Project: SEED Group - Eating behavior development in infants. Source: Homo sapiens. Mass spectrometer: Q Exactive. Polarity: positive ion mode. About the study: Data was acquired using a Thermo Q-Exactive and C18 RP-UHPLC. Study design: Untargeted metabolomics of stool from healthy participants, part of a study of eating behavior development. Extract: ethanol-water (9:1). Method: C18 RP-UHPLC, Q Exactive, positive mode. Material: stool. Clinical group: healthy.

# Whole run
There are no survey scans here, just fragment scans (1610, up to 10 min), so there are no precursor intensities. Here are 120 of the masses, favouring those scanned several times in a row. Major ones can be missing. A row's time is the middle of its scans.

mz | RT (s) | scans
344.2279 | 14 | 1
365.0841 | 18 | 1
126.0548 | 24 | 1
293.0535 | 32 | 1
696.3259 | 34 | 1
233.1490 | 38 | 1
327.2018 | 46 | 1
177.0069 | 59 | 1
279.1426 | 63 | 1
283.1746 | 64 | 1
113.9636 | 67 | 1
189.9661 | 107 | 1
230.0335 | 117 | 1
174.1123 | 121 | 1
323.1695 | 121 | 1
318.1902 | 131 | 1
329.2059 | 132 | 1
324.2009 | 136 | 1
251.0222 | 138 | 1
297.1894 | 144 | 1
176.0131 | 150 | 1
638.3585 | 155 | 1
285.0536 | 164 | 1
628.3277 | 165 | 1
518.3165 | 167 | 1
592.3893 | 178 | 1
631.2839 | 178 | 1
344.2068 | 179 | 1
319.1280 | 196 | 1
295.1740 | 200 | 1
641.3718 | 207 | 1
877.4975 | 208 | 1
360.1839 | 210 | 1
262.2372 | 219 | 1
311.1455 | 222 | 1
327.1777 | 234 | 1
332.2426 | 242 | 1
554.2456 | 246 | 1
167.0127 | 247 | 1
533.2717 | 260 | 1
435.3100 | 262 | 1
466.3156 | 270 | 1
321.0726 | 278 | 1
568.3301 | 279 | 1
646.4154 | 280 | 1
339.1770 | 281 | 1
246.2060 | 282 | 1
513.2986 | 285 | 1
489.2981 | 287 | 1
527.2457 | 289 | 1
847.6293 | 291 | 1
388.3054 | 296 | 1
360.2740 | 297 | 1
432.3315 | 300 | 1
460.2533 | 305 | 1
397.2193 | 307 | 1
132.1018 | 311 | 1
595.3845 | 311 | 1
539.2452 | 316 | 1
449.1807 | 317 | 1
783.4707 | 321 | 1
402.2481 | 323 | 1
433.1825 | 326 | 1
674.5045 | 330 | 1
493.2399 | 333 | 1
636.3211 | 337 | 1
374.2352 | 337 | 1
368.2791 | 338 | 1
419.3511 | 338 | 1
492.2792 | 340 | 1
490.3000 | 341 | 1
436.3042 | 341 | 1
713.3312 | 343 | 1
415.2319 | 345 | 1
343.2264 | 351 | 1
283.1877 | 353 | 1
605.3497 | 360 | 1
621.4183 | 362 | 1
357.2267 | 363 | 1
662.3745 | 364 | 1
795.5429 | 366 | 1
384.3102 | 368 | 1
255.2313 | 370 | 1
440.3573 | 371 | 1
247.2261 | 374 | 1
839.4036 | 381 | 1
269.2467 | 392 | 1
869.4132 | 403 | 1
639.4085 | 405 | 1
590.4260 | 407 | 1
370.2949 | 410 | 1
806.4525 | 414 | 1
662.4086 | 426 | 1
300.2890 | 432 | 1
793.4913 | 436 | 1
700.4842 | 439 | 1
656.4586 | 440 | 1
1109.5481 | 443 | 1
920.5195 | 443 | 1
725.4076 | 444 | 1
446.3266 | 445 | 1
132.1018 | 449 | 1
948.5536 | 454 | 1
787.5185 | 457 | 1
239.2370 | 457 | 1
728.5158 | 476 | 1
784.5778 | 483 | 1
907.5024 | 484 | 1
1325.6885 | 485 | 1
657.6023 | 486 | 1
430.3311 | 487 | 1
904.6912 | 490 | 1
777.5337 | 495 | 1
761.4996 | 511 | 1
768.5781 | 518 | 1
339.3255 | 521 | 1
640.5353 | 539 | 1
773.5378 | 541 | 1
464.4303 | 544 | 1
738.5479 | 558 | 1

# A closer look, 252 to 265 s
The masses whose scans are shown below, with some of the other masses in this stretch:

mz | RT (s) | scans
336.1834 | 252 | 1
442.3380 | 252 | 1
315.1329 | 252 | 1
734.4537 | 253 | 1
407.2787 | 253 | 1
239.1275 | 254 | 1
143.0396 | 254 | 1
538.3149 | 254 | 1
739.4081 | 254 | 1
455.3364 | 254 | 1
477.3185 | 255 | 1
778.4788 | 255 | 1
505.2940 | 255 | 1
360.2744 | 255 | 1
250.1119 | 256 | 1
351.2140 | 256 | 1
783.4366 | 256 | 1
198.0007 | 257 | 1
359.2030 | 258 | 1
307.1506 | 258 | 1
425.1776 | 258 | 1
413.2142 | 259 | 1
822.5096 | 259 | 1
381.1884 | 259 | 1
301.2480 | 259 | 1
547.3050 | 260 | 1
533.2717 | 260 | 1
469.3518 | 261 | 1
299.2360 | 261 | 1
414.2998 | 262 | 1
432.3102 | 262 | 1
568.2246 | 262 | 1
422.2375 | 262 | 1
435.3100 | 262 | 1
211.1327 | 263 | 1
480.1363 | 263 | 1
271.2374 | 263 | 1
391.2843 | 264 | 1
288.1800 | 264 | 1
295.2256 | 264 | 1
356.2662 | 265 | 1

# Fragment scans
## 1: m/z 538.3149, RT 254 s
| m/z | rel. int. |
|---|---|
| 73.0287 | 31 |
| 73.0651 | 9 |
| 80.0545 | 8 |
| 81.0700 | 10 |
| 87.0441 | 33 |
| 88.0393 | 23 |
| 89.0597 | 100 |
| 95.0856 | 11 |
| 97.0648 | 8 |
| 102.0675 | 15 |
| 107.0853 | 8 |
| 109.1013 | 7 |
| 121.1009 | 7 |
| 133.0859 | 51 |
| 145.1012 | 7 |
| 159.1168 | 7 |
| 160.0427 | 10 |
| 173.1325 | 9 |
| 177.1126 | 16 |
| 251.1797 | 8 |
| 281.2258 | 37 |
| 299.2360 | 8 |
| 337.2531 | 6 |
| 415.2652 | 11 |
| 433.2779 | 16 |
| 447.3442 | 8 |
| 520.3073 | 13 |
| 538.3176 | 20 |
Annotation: Fragments with one fitting formula: 173.1325 C13H17+, 159.1168 C12H15+, 145.1012 C11H13+, 109.1013 C8H13+, 107.0853 C8H11+, 97.0648 C6H9O+, 95.0856 C7H11+, 89.0597 C4H9O2+, 88.0393 C3H6NO2+, 87.0441 C4H7O2+, 81.0700 C6H9+, 73.0651 C4H9O+, 73.0287 C3H5O2+. Commonly read as 89.0597 (polyethylene glycol unit), though other structures fit. Ranked ion formulas (unconfirmed): C27H49NNaO6S+ 0.17. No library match.

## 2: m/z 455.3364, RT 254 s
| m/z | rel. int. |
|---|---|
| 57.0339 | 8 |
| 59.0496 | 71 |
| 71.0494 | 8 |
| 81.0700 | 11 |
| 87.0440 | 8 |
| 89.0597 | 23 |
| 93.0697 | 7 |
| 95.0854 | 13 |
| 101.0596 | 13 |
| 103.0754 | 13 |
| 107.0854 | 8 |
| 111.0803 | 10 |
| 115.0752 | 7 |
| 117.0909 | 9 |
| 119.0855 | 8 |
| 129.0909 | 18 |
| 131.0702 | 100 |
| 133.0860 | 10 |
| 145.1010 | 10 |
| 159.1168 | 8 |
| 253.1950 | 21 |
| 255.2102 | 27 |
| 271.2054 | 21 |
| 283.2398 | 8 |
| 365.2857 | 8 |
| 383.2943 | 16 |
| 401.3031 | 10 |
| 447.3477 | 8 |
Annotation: Ranked ion formulas (unconfirmed): C26H47O6+ 0.67. Top candidate: [M+H]+ of C26H46O6. Under C26H47O6+: fragments: 401.3031 C26H41O3+, 383.2943 C26H39O2+, 159.1168 C12H15+, 145.1010 C11H13+, 131.0702 C6H11O3+, 129.0909 C7H13O2+, 119.0855 C9H11+, 117.0909 C6H13O2+, 115.0752 C6H11O2+, 111.0803 C7H11O+, 107.0854 C8H11+, 103.0754 C5H11O2+, 101.0596 C5H9O2+, 95.0854 C7H11+, 93.0697 C7H9+, 87.0440 C4H7O2+, 81.0700 C6H9+, 71.0494 C4H7O+, 59.0496 C3H7O+, 57.0339 C3H5O+. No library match.

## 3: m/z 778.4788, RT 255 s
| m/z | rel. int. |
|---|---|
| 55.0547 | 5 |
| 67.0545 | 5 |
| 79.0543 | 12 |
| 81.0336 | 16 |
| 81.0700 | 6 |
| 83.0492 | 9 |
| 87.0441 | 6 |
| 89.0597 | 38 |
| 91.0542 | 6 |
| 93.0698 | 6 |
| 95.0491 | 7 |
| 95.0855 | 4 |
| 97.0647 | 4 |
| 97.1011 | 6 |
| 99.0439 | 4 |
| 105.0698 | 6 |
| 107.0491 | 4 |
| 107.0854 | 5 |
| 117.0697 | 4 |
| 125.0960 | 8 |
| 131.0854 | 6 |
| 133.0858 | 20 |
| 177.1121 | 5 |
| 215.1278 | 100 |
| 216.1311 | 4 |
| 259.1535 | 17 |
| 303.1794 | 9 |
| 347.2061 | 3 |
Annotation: Ion C35H72NO17+, likely [M+NH4]+ of C35H68O17; structure open. Estimated probability 0.76.
Ranked candidates for C35H68O17 [M+NH4]+:
  0.22 O=C(O)CCCCCCCC(=O)OCCOCCOCCOCCOCCOCCOCCOCCOCCOCCOCCOCCOCCO (in silico)
  0.78 not listed
Peak formulas, by exact mass:
  55.0547 C4H7+
  67.0545 C5H7+
  79.0543 C6H7+
  81.0336 C5H5O+
  81.0700 C6H9+
  83.0492 C5H7O+
  87.0441 C4H7O2+
  89.0597 C4H9O2+
  91.0542 C7H7+
  93.0698 C7H9+
  95.0491 C6H7O+
  95.0855 C7H11+
  97.1011 C7H13+
  105.0698 C8H9+
  107.0854 C8H11+
  125.0960 C8H13O+
  131.0854 C10H11+
  177.1121 C8H17O4+
  215.1278 C11H19O4+
  259.1535 C13H23O5+
  303.1794 C15H27O6+

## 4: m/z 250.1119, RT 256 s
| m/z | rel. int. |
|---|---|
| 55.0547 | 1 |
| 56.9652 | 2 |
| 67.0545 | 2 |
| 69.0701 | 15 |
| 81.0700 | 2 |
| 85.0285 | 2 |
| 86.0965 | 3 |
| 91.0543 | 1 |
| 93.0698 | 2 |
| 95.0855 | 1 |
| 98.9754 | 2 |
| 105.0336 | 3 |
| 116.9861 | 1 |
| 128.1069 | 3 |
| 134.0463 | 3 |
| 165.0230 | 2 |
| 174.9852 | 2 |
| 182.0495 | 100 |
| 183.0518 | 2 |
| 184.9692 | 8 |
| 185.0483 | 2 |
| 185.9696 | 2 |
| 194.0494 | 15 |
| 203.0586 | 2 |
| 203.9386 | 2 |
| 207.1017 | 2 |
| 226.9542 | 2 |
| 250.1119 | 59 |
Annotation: Tentatively N-(3-methylbut-2-enyl)-2-methylsulfanyl-7H-purin-6-amine, CSc1nc(NCC=C(C)C)c2[nH]cnc2n1 (C11H15N5S, [M+H]+). Estimated probability 0.59.
Ranked candidates for C11H15N5S [M+H]+:
  0.59 N-(3-methylbut-2-enyl)-2-methylsulfanyl-7H-purin-6-amine, CSc1nc(NCC=C(C)C)c2[nH]cnc2n1
  0.41 not listed
Peak formulas, by exact mass:
  69.0701 C5H9+
  182.0495 C6H8N5S+ loss of C5H8
  194.0494 C7H8N5S+ loss of C4H8
  250.1119 C11H16N5S+ (precursor)

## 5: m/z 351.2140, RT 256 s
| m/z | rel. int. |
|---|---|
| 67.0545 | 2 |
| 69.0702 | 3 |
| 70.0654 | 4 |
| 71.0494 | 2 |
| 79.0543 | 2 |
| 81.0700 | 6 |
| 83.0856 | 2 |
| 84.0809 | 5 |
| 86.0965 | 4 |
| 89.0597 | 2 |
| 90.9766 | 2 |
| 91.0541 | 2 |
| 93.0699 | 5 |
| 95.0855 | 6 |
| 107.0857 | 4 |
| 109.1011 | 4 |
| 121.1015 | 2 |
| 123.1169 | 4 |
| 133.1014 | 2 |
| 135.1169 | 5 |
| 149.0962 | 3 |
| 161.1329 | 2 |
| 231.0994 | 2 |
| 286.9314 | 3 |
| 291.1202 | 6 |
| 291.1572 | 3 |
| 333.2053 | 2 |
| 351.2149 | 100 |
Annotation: Fragments with one fitting formula: 161.1329 C12H17+, 149.0962 C10H13O+, 135.1169 C10H15+, 123.1169 C9H15+, 109.1011 C8H13+, 107.0857 C8H11+, 95.0855 C7H11+, 93.0699 C7H9+, 91.0541 C7H7+, 89.0597 C4H9O2+, 86.0965 C5H12N+, 84.0809 C5H10N+, 83.0856 C6H11+, 81.0700 C6H9+, 79.0543 C6H7+, 71.0494 C4H7O+, 70.0654 C4H8N+, 69.0702 C5H9+, 67.0545 C5H7+. Commonly read as 91.0541 (benzyl or tropylium), 89.0597 (polyethylene glycol unit), 86.0965 (leucine or isoleucine immonium), though other structures fit. Formula: undetermined. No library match.

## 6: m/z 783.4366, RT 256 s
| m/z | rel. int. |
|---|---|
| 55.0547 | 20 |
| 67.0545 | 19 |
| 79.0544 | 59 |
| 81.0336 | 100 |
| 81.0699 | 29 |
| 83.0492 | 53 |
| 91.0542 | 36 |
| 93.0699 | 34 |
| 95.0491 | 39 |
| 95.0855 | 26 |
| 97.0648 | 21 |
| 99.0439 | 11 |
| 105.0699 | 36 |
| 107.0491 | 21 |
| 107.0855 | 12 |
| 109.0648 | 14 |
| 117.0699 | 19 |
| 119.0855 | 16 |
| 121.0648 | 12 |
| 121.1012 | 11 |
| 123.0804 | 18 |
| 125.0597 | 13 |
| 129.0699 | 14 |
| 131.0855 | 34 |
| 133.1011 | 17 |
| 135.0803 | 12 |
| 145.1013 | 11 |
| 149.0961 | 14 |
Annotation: Appears at about the same time as scan 3, and together they fit one molecule, C35H68O17, as [M+NH4]+ there and [M+Na]+ here. So this ion is probably C35H68NaO17+.
Peak formulas, by exact mass:
  55.0547 C4H7+
  67.0545 C5H7+
  79.0544 C6H7+
  81.0336 C5H5O+
  81.0699 C6H9+
  83.0492 C5H7O+
  91.0542 C7H7+
  93.0699 C7H9+
  95.0491 C6H7O+
  95.0855 C7H11+
  97.0648 C6H9O+
  99.0439 C5H7O2+
  105.0699 C8H9+
  107.0491 C7H7O+
  107.0855 C8H11+
  109.0648 C7H9O+
  117.0699 C9H9+
  119.0855 C9H11+
  121.0648 C8H9O+
  123.0804 C8H11O+
  125.0597 C7H9O2+
  129.0699 C10H9+
  131.0855 C10H11+
  135.0803 C9H11O+
  145.1013 C11H13+
  149.0961 C10H13O+

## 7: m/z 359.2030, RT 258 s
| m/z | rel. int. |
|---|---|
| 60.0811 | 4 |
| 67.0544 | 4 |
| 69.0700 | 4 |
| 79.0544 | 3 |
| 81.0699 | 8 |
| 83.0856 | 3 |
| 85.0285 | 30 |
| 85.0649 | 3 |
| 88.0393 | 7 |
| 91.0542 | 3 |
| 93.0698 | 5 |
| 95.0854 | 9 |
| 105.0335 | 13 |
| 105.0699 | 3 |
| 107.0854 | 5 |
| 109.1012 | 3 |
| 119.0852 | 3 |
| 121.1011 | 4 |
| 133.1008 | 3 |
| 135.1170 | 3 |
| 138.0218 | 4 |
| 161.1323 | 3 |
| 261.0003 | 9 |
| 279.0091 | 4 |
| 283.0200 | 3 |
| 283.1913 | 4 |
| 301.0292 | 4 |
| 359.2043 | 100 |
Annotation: Best ion formula, uncertain: C16H32NaO7+. Another ion of the same compound would help confirm this. Estimated probability 0.86.
Peak formulas, by exact mass:
  67.0544 C5H7+
  69.0700 C5H9+
  79.0544 C6H7+
  81.0699 C6H9+
  83.0856 C6H11+
  85.0285 C4H5O2+
  85.0649 C5H9O+
  91.0542 C7H7+
  93.0698 C7H9+
  95.0854 C7H11+
  105.0335 C7H5O+
  105.0699 C8H9+
  107.0854 C8H11+
  109.1012 C8H13+
  119.0852 C9H11+
  135.1170 C10H15+
  161.1323 C12H17+
  283.1913 C16H27O4+
  359.2043 C16H32NaO7+ (precursor)

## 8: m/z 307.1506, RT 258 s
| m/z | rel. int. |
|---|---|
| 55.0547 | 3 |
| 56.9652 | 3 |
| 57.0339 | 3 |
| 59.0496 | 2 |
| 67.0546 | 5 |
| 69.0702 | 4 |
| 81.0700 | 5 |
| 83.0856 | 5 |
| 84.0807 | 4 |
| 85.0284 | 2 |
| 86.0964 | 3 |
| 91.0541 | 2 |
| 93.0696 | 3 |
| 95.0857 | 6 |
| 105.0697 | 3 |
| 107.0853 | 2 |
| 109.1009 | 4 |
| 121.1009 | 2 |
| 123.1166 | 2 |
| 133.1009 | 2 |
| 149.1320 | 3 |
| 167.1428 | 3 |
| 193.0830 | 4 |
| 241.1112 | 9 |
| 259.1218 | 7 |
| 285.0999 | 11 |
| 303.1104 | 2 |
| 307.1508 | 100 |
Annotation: Fragments with one fitting formula: 149.1320 C11H17+, 123.1166 C9H15+, 109.1009 C8H13+, 107.0853 C8H11+, 105.0697 C8H9+, 95.0857 C7H11+, 93.0696 C7H9+, 91.0541 C7H7+, 86.0964 C5H12N+, 85.0284 C4H5O2+, 84.0807 C5H10N+, 83.0856 C6H11+, 81.0700 C6H9+, 69.0702 C5H9+, 67.0546 C5H7+, 59.0496 C3H7O+, 57.0339 C3H5O+, 55.0547 C4H7+. Commonly read as 91.0541 (benzyl or tropylium), 86.0964 (leucine or isoleucine immonium), 84.0807 (lysine or pipecolate immonium), though other structures fit. Formula: undetermined. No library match.

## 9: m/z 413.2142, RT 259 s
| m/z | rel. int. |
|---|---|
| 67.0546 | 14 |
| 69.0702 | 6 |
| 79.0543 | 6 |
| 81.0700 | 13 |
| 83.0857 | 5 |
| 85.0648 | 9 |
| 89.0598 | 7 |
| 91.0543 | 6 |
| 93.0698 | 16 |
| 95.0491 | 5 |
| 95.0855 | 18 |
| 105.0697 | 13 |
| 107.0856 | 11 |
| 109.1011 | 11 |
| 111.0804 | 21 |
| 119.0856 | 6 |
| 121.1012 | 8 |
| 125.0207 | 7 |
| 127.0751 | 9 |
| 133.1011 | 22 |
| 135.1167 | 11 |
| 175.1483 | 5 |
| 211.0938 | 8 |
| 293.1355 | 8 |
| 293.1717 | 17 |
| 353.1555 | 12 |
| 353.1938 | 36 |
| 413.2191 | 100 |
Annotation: Mass differences fit C2H4O2 to 353.1938. Fragments with one fitting formula: 135.1167 C10H15+, 119.0856 C9H11+, 111.0804 C7H11O+, 109.1011 C8H13+, 107.0856 C8H11+, 105.0697 C8H9+, 95.0855 C7H11+, 95.0491 C6H7O+, 93.0698 C7H9+, 91.0543 C7H7+, 89.0598 C4H9O2+, 85.0648 C5H9O+, 83.0857 C6H11+, 81.0700 C6H9+, 79.0543 C6H7+, 69.0702 C5H9+, 67.0546 C5H7+. Commonly read as 91.0543 (benzyl or tropylium), 89.0598 (polyethylene glycol unit), though other structures fit. Formula: undetermined. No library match.

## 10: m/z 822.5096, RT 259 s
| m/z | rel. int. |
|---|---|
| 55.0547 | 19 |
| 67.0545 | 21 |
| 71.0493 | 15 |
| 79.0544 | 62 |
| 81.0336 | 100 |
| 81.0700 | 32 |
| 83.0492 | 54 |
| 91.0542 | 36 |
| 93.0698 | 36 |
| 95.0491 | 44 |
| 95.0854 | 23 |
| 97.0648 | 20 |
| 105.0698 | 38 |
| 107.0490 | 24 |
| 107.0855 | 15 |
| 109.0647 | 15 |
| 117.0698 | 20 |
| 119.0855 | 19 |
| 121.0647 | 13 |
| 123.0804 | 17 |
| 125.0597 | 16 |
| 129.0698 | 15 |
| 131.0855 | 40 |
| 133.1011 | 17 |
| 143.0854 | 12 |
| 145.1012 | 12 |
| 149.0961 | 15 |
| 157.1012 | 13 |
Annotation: Best ion formula, uncertain: C48H72NO10+. Another ion of the same compound would help confirm this. Estimated probability 0.56.
Peak formulas, by exact mass:
  55.0547 C4H7+
  67.0545 C5H7+
  71.0493 C4H7O+
  79.0544 C6H7+
  81.0336 C5H5O+
  81.0700 C6H9+
  83.0492 C5H7O+
  91.0542 C7H7+
  93.0698 C7H9+
  95.0491 C6H7O+
  95.0854 C7H11+
  97.0648 C6H9O+
  105.0698 C8H9+
  107.0490 C7H7O+
  107.0855 C8H11+
  109.0647 C7H9O+
  117.0698 C9H9+
  119.0855 C9H11+
  121.0647 C8H9O+
  123.0804 C8H11O+
  125.0597 C7H9O2+
  129.0698 C10H9+
  131.0855 C10H11+
  143.0854 C11H11+
  145.1012 C11H13+
  149.0961 C10H13O+
  157.1012 C12H13+

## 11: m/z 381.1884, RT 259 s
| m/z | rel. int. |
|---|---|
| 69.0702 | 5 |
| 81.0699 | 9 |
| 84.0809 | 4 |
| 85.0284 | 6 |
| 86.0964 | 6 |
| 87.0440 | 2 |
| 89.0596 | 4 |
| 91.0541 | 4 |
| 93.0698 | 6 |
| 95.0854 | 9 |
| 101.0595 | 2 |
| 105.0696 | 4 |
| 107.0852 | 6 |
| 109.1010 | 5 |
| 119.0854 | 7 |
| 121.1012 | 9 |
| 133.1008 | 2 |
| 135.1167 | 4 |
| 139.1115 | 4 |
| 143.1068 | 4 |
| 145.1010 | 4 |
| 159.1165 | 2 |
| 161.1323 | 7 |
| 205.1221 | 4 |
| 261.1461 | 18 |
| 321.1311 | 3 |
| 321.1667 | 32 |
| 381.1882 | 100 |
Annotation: Mass differences fit C2H4O2 to 321.1667. Fragments with one fitting formula: 161.1323 C12H17+, 159.1165 C12H15+, 145.1010 C11H13+, 143.1068 C8H15O2+, 135.1167 C10H15+, 119.0854 C9H11+, 109.1010 C8H13+, 107.0852 C8H11+, 105.0696 C8H9+, 95.0854 C7H11+, 93.0698 C7H9+, 91.0541 C7H7+, 89.0596 C4H9O2+, 87.0440 C4H7O2+, 86.0964 C5H12N+, 85.0284 C4H5O2+, 84.0809 C5H10N+, 81.0699 C6H9+, 69.0702 C5H9+. Commonly read as 86.0964 (leucine or isoleucine immonium), though other structures fit. Formula: undetermined. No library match.

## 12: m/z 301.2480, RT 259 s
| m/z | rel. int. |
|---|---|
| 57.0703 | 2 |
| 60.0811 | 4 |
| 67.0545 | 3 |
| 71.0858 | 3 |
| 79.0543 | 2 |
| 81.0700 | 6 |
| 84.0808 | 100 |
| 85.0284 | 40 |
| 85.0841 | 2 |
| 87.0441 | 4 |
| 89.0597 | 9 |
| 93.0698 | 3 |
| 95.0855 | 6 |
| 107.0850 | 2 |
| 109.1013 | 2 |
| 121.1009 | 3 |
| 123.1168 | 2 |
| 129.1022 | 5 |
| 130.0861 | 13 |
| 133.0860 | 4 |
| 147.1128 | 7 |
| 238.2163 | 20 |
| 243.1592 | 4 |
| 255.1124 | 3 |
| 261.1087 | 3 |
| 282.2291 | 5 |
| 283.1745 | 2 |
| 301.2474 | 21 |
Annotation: Ion C16H33N2O3+, likely [M+H]+ of C16H32N2O3; structure open. Estimated probability 0.96. Likely class: Carboxylic acids and derivatives.
Peak formulas, by exact mass:
  81.0700 C6H9+
  84.0808 C5H10N+
  85.0284 C4H5O2+
  95.0855 C7H11+
  129.1022 C6H13N2O+
  130.0861 C6H12NO2+
  147.1128 C6H15N2O2+
  238.2163 C15H28NO+ loss of CH5NO2
  301.2474 C16H33N2O3+ (precursor)

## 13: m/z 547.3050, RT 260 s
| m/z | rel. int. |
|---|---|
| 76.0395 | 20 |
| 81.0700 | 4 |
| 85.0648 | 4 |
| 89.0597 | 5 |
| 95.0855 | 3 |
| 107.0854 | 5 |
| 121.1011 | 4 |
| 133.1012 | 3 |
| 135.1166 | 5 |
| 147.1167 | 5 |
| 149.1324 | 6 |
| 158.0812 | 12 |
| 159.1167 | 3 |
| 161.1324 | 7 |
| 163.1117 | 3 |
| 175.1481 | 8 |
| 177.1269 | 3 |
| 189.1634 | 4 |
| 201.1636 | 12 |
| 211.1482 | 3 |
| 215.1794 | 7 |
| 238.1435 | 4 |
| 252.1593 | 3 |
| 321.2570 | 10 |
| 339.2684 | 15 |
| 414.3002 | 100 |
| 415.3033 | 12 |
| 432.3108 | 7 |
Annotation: Composition C26H47N2O8S+; not identified further.

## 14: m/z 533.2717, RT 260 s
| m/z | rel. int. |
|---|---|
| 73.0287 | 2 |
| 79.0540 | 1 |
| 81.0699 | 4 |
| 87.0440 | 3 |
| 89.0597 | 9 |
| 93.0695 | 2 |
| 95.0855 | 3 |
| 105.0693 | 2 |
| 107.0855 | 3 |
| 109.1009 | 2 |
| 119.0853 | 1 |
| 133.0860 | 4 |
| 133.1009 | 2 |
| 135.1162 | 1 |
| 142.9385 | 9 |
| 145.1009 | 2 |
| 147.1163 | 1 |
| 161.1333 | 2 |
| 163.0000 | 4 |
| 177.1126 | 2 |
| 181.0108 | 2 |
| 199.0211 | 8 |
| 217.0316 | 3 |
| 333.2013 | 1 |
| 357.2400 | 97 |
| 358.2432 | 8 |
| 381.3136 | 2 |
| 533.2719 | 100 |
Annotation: Ion C27H42NaO9+, likely [M+Na]+ of C27H42O9; structure open. Estimated probability 0.95.
Peak formulas, by exact mass:
  89.0597 C4H9O2+
  199.0211 C6H8NaO6+
  357.2400 C21H34NaO3+
  533.2719 C27H42NaO9+ (precursor)

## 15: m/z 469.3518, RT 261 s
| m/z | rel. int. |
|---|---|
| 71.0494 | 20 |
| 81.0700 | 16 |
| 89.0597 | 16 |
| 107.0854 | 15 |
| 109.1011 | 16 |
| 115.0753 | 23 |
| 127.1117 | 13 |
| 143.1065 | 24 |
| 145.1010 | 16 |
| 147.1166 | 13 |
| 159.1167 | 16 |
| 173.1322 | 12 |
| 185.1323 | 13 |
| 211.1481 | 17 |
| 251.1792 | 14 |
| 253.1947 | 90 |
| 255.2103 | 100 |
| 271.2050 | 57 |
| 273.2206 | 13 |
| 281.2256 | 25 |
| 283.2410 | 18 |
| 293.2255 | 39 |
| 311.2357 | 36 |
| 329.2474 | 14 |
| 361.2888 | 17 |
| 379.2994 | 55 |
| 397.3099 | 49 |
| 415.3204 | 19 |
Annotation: Ion C27H49O6+, likely [M+H]+ of C27H48O6; structure open. Estimated probability 0.92. Likely class: Steroids and steroid derivatives.
Peak formulas, by exact mass:
  71.0494 C4H7O+
  81.0700 C6H9+
  107.0854 C8H11+
  109.1011 C8H13+
  115.0753 C6H11O2+
  127.1117 C8H15O+
  143.1065 C8H15O2+
  145.1010 C11H13+
  147.1166 C11H15+
  159.1167 C12H15+
  173.1322 C13H17+
  185.1323 C14H17+
  211.1481 C16H19+
  251.1792 C19H23+
  253.1947 C19H25+
  255.2103 C19H27+
  379.2994 C27H39O+
  397.3099 C27H41O2+
  415.3204 C27H43O3+ loss of 3 H2O

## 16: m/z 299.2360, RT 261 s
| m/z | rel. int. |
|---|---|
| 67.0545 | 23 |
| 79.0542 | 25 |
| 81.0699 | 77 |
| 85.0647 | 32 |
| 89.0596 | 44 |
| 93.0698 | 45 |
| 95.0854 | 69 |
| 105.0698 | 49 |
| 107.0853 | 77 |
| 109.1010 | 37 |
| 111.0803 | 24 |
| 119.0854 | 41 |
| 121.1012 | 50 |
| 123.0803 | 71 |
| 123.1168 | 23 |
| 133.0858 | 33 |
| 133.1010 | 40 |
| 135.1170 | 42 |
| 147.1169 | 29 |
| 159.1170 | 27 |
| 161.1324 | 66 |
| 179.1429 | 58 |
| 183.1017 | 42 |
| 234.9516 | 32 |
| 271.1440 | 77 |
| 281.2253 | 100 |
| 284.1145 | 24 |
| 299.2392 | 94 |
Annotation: Tentatively 5beta-pregnan-3,20-dione, CC(=O)C1CCC2C3CCC4CC(=O)CCC4(C)C3CCC12C (C21H32O2, [M+H-H2O]+). Estimated probability 0.57.
Ranked candidates:
  0.57 5beta-pregnan-3,20-dione, CC(=O)C1CCC2C3CCC4CC(=O)CCC4(C)C3CCC12C as [M+H-H2O]+
  0.09 C=C1CCCCC1=CC=C1CCCC2(C)C(C(C)=O)CCC12 as [M+H]+
  0.05 CC(=O)C1=CCC2C3CCC4CC=CCC4(C)C3CCC12C as [M+H]+
  0.04 CC(=O)C1(O)CCC2C3CCC4CC(O)CCC4(C)C3CCC21C as [M+H-2H2O]+
  0.25 not listed
Peak formulas, by exact mass:
  67.0545 C5H7+
  79.0542 C6H7+
  81.0699 C6H9+
  85.0647 C5H9O+
  93.0698 C7H9+
  95.0854 C7H11+
  105.0698 C8H9+
  107.0853 C8H11+
  109.1010 C8H13+
  111.0803 C7H11O+
  119.0854 C9H11+
  123.0803 C8H11O+
  123.1168 C9H15+
  135.1170 C10H15+
  147.1169 C11H15+
  159.1170 C12H15+
  161.1324 C12H17+
  179.1429 C12H19O+
  281.2253 C21H29+ loss of H2O
  299.2392 C21H31O+ (precursor)

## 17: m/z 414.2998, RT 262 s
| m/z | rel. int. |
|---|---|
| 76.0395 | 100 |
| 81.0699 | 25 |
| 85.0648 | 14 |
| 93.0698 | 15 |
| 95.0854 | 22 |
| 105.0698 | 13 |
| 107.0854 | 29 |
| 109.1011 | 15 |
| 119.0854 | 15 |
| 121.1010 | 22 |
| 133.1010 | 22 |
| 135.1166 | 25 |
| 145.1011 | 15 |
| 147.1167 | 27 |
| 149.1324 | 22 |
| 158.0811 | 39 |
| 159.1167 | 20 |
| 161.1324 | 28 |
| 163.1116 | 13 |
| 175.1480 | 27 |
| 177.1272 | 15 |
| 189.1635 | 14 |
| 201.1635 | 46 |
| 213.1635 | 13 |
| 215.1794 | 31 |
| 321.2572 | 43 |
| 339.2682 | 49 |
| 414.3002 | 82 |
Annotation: Composition C26H40NO3+; not identified further. Estimated probability 1.00. Likely class: Steroids and steroid derivatives.
Peak formulas, by exact mass:
  76.0395 C2H6NO2+
  81.0699 C6H9+
  85.0648 C5H9O+
  93.0698 C7H9+
  95.0854 C7H11+
  105.0698 C8H9+
  107.0854 C8H11+
  109.1011 C8H13+
  119.0854 C9H11+
  135.1166 C10H15+
  145.1011 C11H13+
  147.1167 C11H15+
  149.1324 C11H17+
  158.0811 C7H12NO3+
  159.1167 C12H15+
  161.1324 C12H17+
  163.1116 C11H15O+
  175.1480 C13H19+
  177.1272 C12H17O+
  189.1635 C14H21+
  201.1635 C15H21+
  213.1635 C16H21+
  215.1794 C16H23+
  321.2572 C24H33+ loss of C2H7NO3
  339.2682 C24H35O+ loss of C2H5NO2
  414.3002 C26H40NO3+ (precursor)

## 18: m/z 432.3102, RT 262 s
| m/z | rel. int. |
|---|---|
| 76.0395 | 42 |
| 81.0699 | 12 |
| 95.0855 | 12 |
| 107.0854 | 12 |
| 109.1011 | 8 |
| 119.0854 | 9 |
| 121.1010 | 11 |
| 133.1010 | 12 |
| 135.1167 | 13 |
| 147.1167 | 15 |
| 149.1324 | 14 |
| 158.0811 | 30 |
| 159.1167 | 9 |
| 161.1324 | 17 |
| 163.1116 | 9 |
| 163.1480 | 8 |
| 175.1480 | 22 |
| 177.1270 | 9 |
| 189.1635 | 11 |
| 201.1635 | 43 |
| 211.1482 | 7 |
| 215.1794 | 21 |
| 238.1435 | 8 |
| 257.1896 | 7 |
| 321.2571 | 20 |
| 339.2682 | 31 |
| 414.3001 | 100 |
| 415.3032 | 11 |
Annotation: Neutral formula C26H43NO5 ([M+H-H2O]+); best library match Glycoursodeoxycholic acid, SMILES CC(CCC(=O)NCC(=O)O)C1CCC2C3C(O)CC4CC(O)CCC4(C)C3CCC12C. (Lipids and lipid-like molecules > Steroids and steroid derivatives).
Peak formulas, by exact mass:
  76.0395 C2H6NO2+
  81.0699 C6H9+
  95.0855 C7H11+
  107.0854 C8H11+
  109.1011 C8H13+
  119.0854 C9H11+
  135.1167 C10H15+
  147.1167 C11H15+
  149.1324 C11H17+
  158.0811 C7H12NO3+ from *C(C)CCC(=O)NCC(=O)O
  159.1167 C12H15+
  161.1324 C12H17+
  163.1116 C11H15O+
  163.1480 C12H19+
  175.1480 C13H19+
  177.1270 C12H17O+
  189.1635 C14H21+
  201.1635 C15H21+
  211.1482 C16H19+
  215.1794 C16H23+
  238.1435 C13H20NO3+
  257.1896 C18H25O+
  321.2571 C24H33+
  339.2682 C24H35O+ loss of C2H7NO3
  414.3001 C26H40NO3+ loss of H2O

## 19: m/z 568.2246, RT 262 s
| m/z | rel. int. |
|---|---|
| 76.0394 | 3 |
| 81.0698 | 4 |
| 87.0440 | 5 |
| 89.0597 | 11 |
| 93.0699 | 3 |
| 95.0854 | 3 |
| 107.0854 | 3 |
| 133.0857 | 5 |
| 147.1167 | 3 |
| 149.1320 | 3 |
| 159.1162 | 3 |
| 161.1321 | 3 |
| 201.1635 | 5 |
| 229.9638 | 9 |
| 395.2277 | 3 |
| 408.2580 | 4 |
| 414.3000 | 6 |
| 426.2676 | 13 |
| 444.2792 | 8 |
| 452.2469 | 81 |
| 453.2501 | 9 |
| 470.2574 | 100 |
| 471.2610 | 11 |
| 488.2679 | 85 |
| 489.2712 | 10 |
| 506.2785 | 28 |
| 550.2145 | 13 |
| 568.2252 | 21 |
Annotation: Mass differences fit H2O to 550.2145, SO3 to 488.2679. Fragments with one fitting formula: 89.0597 C4H9O2+. Ranked ion formulas (unconfirmed): C20H44NO13P2+ 0.10. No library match.

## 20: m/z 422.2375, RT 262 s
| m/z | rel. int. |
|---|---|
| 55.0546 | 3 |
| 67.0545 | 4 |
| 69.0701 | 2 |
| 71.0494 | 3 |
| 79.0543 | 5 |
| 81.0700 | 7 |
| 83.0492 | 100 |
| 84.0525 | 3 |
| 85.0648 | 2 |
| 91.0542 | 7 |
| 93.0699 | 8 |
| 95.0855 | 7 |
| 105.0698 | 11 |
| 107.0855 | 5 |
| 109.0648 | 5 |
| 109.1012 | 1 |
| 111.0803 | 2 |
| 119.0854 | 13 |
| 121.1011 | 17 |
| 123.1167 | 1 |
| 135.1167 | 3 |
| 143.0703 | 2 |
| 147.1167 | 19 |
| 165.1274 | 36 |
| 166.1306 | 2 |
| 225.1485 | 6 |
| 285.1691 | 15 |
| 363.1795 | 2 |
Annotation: Ion C19H36NO9+, likely [M+NH4]+ of C19H32O9; structure open. Estimated probability 0.98. Likely class: Carboxylic acids and derivatives.
Peak formulas, by exact mass:
  79.0543 C6H7+
  81.0700 C6H9+
  83.0492 C5H7O+
  91.0542 C7H7+
  93.0699 C7H9+
  95.0855 C7H11+
  105.0698 C8H9+
  107.0855 C8H11+
  109.0648 C7H9O+
  119.0854 C9H11+
  147.1167 C11H15+
  165.1274 C11H17O+
  225.1485 C13H21O3+
  285.1691 C15H25O5+

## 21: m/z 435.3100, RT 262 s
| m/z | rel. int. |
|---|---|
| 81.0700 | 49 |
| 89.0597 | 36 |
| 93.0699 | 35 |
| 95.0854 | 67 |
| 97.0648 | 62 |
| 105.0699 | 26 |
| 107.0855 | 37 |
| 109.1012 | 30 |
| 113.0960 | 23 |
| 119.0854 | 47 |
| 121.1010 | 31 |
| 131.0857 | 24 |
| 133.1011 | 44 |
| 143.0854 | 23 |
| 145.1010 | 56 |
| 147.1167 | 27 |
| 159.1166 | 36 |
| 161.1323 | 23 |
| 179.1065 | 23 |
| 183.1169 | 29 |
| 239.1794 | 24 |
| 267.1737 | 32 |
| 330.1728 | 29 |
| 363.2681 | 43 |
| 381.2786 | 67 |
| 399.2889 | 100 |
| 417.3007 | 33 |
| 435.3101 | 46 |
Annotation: Composition C26H43O5+; not identified further. Estimated probability 0.99. Likely class: Steroids and steroid derivatives.
Peak formulas, by exact mass:
  81.0700 C6H9+
  93.0699 C7H9+
  95.0854 C7H11+
  97.0648 C6H9O+
  105.0699 C8H9+
  107.0855 C8H11+
  109.1012 C8H13+
  113.0960 C7H13O+
  119.0854 C9H11+
  131.0857 C10H11+
  143.0854 C11H11+
  145.1010 C11H13+
  147.1167 C11H15+
  159.1166 C12H15+
  161.1323 C12H17+
  179.1065 C11H15O2+
  183.1169 C14H15+
  239.1794 C18H23+
  363.2681 C26H35O+
  381.2786 C26H37O2+ loss of 3 H2O
  399.2889 C26H39O3+ loss of 2 H2O
  417.3007 C26H41O4+ loss of H2O
  435.3101 C26H43O5+ (precursor)

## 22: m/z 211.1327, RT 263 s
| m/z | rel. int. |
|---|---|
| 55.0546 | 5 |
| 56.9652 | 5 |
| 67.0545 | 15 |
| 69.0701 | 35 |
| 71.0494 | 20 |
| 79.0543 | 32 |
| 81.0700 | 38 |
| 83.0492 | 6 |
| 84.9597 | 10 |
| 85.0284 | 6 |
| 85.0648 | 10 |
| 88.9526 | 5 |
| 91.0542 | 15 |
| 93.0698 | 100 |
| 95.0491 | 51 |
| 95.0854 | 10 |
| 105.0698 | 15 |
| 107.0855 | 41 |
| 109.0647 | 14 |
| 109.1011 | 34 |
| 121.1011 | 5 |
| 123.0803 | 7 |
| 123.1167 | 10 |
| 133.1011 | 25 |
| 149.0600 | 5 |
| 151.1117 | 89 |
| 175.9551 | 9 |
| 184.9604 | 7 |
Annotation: Ion C12H19O3+, likely [M+H]+ of C12H18O3; structure open. Estimated probability 0.92.
Peak formulas, by exact mass:
  55.0546 C4H7+
  67.0545 C5H7+
  69.0701 C5H9+
  71.0494 C4H7O+
  79.0543 C6H7+
  81.0700 C6H9+
  83.0492 C5H7O+
  85.0284 C4H5O2+
  85.0648 C5H9O+
  91.0542 C7H7+
  93.0698 C7H9+
  95.0491 C6H7O+
  95.0854 C7H11+
  105.0698 C8H9+
  107.0855 C8H11+
  109.0647 C7H9O+
  109.1011 C8H13+
  123.0803 C8H11O+ loss of C4H8O2
  123.1167 C9H15+ loss of C3H4O3
  149.0600 C9H9O2+
  151.1117 C10H15O+ loss of C2H4O2

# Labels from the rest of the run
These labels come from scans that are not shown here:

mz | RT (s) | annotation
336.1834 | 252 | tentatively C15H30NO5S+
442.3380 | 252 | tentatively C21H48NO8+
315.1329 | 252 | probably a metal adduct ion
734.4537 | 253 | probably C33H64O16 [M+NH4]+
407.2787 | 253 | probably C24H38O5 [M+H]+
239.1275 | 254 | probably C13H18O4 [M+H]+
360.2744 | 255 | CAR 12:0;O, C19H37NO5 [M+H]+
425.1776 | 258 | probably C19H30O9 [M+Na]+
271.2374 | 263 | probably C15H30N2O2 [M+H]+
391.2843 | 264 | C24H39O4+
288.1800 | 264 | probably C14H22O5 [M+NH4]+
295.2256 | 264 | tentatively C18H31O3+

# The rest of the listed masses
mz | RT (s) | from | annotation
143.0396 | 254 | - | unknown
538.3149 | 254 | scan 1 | unknown
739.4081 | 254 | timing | probably [M+Na]+ of the molecule that gives 734.4537 (C33H64O16)
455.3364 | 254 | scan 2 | unknown
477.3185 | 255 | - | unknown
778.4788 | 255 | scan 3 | probably C35H68O17 [M+NH4]+
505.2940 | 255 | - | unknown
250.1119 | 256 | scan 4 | tentatively N-(3-methylbut-2-enyl)-2-methylsulfanyl-7H-purin-6-amine, C11H15N5S [M+H]+
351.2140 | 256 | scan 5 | unknown
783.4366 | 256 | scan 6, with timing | probably [M+Na]+ of the molecule that gives 778.4788 (C35H68O17)
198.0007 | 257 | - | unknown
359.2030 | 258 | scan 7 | tentatively C16H32NaO7+
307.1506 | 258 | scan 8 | unknown
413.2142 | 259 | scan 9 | unknown
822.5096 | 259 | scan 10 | tentatively C48H72NO10+
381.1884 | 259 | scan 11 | unknown
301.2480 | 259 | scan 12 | probably C16H32N2O3 [M+H]+
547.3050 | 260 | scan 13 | probably C26H47N2O8S+
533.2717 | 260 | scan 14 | probably C27H42O9 [M+Na]+
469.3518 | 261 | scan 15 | probably C27H48O6 [M+H]+
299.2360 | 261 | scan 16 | tentatively 5beta-pregnan-3,20-dione, C21H32O2 [M+H-H2O]+
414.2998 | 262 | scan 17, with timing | probably [M+H-2H2O]+ of the molecule that gives 432.3102 (putatively Glycoursodeoxycholic acid)
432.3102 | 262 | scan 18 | putatively Glycoursodeoxycholic acid, C26H43NO5 [M+H-H2O]+
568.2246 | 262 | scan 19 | unknown
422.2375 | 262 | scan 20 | probably C19H32O9 [M+NH4]+
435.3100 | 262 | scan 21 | C26H43O5+
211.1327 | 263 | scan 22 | probably C12H18O3 [M+H]+
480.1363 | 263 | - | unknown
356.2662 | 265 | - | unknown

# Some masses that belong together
- At 253 s, 2 masses probably come from one molecule, C33H64O16: 734.4537 [M+NH4]+ and 739.4081 [M+Na]+.
- At 255 s, 2 masses probably come from one molecule, C35H68O17: 778.4788 [M+NH4]+ and 783.4366 [M+Na]+.
- At 262 s, 2 masses probably come from one molecule, putatively Glycoursodeoxycholic acid (C26H43NO5): 432.3102 [M+H-H2O]+ and 414.2998 [M+H-2H2O]+.